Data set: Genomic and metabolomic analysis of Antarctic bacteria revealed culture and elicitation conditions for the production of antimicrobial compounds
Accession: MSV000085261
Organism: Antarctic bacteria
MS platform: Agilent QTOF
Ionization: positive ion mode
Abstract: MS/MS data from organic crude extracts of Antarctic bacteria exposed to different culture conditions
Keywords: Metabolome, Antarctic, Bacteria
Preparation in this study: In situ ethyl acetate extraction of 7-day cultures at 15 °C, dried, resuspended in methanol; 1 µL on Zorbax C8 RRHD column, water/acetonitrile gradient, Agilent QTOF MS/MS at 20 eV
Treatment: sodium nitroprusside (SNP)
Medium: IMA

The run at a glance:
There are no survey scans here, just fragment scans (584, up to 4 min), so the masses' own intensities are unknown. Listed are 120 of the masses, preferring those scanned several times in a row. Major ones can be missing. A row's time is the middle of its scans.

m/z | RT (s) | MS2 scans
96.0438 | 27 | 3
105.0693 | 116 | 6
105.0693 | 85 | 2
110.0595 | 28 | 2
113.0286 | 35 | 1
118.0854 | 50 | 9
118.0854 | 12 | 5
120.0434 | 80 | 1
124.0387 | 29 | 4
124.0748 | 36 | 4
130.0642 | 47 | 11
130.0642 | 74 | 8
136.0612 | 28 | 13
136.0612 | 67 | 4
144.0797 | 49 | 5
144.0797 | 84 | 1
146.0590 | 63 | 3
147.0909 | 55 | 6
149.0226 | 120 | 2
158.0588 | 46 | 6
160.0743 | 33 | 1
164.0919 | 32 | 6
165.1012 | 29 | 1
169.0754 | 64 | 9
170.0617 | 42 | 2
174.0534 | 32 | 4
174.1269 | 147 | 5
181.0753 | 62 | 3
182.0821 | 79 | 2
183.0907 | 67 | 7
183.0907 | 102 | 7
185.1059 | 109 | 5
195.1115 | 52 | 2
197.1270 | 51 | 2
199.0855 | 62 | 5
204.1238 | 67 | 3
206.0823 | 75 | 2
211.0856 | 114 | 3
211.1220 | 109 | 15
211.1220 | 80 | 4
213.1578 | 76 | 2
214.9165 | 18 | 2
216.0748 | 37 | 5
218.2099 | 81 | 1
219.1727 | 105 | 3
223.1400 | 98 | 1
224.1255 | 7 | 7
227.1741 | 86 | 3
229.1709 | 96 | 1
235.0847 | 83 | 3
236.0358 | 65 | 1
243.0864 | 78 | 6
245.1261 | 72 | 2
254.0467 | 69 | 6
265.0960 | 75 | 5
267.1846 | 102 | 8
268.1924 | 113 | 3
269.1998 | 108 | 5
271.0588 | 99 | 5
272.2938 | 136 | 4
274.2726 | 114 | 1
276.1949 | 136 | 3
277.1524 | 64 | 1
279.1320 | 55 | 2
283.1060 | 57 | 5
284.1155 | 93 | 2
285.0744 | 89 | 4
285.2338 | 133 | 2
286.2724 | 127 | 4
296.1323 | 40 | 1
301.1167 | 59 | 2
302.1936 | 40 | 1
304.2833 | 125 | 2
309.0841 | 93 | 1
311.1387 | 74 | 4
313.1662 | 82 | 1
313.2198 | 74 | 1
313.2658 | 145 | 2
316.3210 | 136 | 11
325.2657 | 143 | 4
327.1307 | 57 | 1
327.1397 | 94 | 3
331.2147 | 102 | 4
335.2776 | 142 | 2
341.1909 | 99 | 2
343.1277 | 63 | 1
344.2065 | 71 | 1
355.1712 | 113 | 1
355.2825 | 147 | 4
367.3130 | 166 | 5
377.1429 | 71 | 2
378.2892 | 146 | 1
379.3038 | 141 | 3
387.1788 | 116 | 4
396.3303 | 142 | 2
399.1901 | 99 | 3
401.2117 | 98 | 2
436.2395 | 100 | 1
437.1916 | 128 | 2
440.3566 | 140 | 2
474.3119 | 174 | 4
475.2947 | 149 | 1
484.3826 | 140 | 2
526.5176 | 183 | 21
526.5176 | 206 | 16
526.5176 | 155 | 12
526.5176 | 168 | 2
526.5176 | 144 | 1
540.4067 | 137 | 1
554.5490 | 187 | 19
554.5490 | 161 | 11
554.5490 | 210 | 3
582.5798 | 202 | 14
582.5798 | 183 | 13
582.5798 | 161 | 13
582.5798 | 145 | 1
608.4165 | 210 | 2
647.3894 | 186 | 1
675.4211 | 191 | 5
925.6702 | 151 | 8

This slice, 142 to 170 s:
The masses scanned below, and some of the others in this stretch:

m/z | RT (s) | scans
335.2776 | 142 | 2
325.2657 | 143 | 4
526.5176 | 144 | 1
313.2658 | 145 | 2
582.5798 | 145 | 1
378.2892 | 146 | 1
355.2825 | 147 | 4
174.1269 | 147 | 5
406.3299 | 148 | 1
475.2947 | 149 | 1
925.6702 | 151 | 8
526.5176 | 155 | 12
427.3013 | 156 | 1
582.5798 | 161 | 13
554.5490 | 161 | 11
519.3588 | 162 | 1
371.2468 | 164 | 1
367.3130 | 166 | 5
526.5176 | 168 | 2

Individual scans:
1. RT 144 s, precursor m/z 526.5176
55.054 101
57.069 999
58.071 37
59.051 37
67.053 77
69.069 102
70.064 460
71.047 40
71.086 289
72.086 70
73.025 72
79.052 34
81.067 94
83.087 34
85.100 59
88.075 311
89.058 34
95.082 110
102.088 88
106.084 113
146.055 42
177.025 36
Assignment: Composition C33H68NO3+; not identified further. Confidence 0.96.
Peak assignments:
  55.054 = C4H7+
  57.069 = C4H9+
  67.053 = C5H7+
  69.069 = C5H9+
  71.047 = C4H7O+
  71.086 = C5H11+
  85.100 = C6H13+

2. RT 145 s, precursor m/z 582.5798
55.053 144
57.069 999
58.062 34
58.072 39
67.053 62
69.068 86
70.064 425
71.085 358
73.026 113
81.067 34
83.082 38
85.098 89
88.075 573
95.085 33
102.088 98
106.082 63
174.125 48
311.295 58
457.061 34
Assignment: Ranked ion formulas (unconfirmed): C37H76NO3+, score 0.78. The first would be C37H75NO3 as [M+H]+. Under C37H76NO3+: assigned product ions: 311.295 C20H39O2+, 88.075 C4H10NO+, 71.085 C5H11+, 70.064 C4H8N+, 67.053 C5H7+, 57.069 C4H9+, 55.053 C4H7+.

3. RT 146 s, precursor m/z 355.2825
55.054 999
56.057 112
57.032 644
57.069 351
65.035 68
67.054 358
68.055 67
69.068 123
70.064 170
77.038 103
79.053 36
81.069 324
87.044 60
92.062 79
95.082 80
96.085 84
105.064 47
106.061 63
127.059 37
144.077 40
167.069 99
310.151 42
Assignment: Small ions: 87.044 C4H7O2+, 70.064 C4H8N+, 69.068 C5H9+, 57.069 C4H9+, 57.032 C3H5O+, 55.054 C4H7+. Possible markers: 70.064 (proline immonium).

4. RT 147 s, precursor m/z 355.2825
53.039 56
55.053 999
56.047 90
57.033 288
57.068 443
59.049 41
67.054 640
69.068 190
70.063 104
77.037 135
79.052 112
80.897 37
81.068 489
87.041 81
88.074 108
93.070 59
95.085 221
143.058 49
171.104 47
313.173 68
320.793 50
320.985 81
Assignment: Small ions: 93.070 C7H9+, 88.074 C4H10NO+, 70.063 C4H8N+, 69.068 C5H9+, 57.068 C4H9+, 57.033 C3H5O+, 55.053 C4H7+, 53.039 C4H5+.

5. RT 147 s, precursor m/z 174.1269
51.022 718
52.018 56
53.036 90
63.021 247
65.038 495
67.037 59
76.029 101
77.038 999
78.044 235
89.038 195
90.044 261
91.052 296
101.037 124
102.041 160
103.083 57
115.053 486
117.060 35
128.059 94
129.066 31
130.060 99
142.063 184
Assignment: Composition C12H16N+; not identified further. A better scan would help confirm this. Confidence 0.97.
Peak assignments:
  51.022 = C4H3+
  52.018 = C3H2N+
  65.038 = C5H5+
  77.038 = C6H5+ (C6H11N lost)
  89.038 = C7H5+ (C5H11N lost)
  101.037 = C8H5+ (C4H11N lost)
  115.053 = C9H7+ (C3H9N lost)

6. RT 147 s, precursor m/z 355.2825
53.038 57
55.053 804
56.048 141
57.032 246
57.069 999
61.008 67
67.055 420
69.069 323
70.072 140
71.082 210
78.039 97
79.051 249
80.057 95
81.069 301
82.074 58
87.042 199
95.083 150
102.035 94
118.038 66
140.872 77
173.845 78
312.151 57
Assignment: Composition C21H39O4+; not identified further. Confidence 1.00.
Peak assignments:
  53.038 = C4H5+
  55.053 = C4H7+
  57.032 = C3H5O+
  57.069 = C4H9+
  67.055 = C5H7+
  69.069 = C5H9+
  81.069 = C6H9+
  87.042 = C4H7O2+

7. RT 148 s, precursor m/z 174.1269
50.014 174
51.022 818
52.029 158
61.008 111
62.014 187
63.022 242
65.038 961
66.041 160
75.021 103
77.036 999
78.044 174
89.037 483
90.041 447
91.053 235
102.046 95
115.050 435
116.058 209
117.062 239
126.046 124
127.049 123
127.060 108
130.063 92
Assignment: Composition C12H16N+; not identified further. A better scan would help confirm this. Much of the strong signal is not assigned to this ion.

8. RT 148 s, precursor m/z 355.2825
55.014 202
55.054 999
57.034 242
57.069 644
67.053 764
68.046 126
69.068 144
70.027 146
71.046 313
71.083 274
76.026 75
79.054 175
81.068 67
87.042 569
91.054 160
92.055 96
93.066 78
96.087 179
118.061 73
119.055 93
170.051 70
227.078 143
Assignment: Ion formula probably C21H39O4+. A better scan would help confirm this. Confidence 0.79.
Peak assignments:
  55.054 = C4H7+
  57.034 = C3H5O+
  57.069 = C4H9+
  67.053 = C5H7+
  79.054 = C6H7+
  81.068 = C6H9+
  91.054 = C7H7+

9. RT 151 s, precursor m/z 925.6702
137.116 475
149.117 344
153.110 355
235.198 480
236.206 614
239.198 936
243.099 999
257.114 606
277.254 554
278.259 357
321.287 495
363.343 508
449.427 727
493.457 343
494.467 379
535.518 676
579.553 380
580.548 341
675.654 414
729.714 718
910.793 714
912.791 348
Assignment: Small ions: 149.117 C7H17O3+.

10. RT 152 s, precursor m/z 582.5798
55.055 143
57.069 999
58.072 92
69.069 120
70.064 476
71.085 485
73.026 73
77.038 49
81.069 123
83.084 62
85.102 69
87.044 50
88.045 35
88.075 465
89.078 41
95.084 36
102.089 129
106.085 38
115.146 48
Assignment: Ranked ion formulas (unconfirmed): C37H76NO3+, score 0.81. The first would be C37H75NO3 as [M+H]+. Under C37H76NO3+: fragments: 88.075 C4H10NO+, 87.044 C4H7O2+, 85.102 C6H13+, 83.084 C6H11+, 81.069 C6H9+, 77.038 C6H5+, 71.085 C5H11+, 70.064 C4H8N+, 69.069 C5H9+, 57.069 C4H9+, 55.055 C4H7+.

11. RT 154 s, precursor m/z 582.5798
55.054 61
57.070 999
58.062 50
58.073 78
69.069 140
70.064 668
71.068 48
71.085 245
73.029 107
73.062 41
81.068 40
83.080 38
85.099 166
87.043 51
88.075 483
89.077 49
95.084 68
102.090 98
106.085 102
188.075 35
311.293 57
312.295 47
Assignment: Ranked ion formulas (unconfirmed): C37H76NO3+, score 0.80. The first would be C37H75NO3 as [M+H]+. Under C37H76NO3+: assigned product ions: 311.293 C20H39O2+, 106.085 C4H12NO2+, 102.090 C5H12NO+, 95.084 C7H11+, 88.075 C4H10NO+, 87.043 C4H7O2+, 85.099 C6H13+, 81.068 C6H9+, 73.029 C3H5O2+, 71.085 C5H11+, 70.064 C4H8N+, 69.069 C5H9+, 57.070 C4H9+, 55.054 C4H7+.

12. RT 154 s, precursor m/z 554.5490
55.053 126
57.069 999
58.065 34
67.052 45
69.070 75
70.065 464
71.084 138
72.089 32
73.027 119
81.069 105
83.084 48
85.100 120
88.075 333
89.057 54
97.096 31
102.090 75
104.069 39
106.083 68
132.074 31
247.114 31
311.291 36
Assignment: Ion formula probably C35H72NO3+. Confidence 0.88.
Peak assignments:
  55.053 = C4H7+
  57.069 = C4H9+
  69.070 = C5H9+
  71.084 = C5H11+
  73.027 = C3H5O2+
  81.069 = C6H9+
  83.084 = C6H11+
  85.100 = C6H13+

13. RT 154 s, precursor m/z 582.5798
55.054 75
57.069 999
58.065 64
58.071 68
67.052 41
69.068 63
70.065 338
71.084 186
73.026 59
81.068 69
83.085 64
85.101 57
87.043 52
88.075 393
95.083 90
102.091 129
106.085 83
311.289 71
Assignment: Ranked ion formulas (unconfirmed): C37H76NO3+, score 0.79. The first would be C37H75NO3 as [M+H]+. Under C37H76NO3+: assigned ions: 106.085 C4H12NO2+, 102.091 C5H12NO+, 88.075 C4H10NO+, 87.043 C4H7O2+, 85.101 C6H13+, 83.085 C6H11+, 81.068 C6H9+, 71.084 C5H11+, 70.065 C4H8N+, 69.068 C5H9+, 67.052 C5H7+, 58.065 C3H8N+, 57.069 C4H9+, 55.054 C4H7+.

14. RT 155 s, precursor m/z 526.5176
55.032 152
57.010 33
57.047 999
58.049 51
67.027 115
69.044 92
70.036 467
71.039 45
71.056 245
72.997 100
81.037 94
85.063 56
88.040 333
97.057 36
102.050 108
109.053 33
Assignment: Composition C33H68NO3+; not identified further. A better scan would help confirm this. Much of the strong signal is not assigned to this ion.

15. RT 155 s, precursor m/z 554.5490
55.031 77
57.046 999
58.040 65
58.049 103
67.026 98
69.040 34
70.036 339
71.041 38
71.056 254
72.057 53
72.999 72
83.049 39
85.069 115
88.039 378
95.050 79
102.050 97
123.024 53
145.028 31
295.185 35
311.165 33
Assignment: Ion formula probably C35H72NO3+. A better scan would help confirm this. Much of the strong signal is not assigned to this ion.

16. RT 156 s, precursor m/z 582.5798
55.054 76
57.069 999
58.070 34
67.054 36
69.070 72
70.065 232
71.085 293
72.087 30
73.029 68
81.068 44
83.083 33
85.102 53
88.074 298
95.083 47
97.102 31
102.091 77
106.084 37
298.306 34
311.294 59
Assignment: Ranked ion formulas (unconfirmed): C37H76NO3+, score 0.73. The first would be C37H75NO3 as [M+H]+. Under C37H76NO3+: assigned ions: 311.294 C20H39O2+, 102.091 C5H12NO+, 88.074 C4H10NO+, 85.102 C6H13+, 73.029 C3H5O2+, 71.085 C5H11+, 70.065 C4H8N+, 69.070 C5H9+, 57.069 C4H9+, 55.054 C4H7+.

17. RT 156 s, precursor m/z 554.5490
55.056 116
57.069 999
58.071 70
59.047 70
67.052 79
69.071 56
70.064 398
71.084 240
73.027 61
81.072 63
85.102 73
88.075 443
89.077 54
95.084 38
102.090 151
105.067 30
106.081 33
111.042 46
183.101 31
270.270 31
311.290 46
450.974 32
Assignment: Ion formula probably C35H72NO3+. Confidence 0.88.
Peak assignments:
  55.056 = C4H7+
  57.069 = C4H9+
  69.071 = C5H9+
  71.084 = C5H11+
  73.027 = C3H5O2+
  85.102 = C6H13+

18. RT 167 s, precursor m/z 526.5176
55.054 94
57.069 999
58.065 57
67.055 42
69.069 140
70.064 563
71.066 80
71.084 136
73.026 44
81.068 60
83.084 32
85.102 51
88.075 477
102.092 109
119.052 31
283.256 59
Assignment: Composition C33H68NO3+; not identified further. Confidence 0.96.
Peak assignments:
  55.054 = C4H7+
  57.069 = C4H9+
  67.055 = C5H7+
  69.069 = C5H9+
  71.084 = C5H11+
  85.102 = C6H13+

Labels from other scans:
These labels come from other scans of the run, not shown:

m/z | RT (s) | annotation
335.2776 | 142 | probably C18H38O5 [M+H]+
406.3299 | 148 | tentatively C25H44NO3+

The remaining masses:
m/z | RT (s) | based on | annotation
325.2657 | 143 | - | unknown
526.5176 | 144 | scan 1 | C33H68NO3+
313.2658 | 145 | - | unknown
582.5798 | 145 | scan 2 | unknown
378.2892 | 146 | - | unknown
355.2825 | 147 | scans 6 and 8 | C21H39O4+
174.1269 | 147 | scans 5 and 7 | probably C12H16N+
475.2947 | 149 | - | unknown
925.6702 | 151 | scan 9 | unknown
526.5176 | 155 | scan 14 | probably C33H68NO3+ (the spectrum may be mixed)
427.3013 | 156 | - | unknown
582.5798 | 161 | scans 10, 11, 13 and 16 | unknown
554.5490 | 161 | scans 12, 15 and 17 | tentatively C35H72NO3+
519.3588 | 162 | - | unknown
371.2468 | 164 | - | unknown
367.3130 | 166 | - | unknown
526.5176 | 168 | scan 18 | C33H68NO3+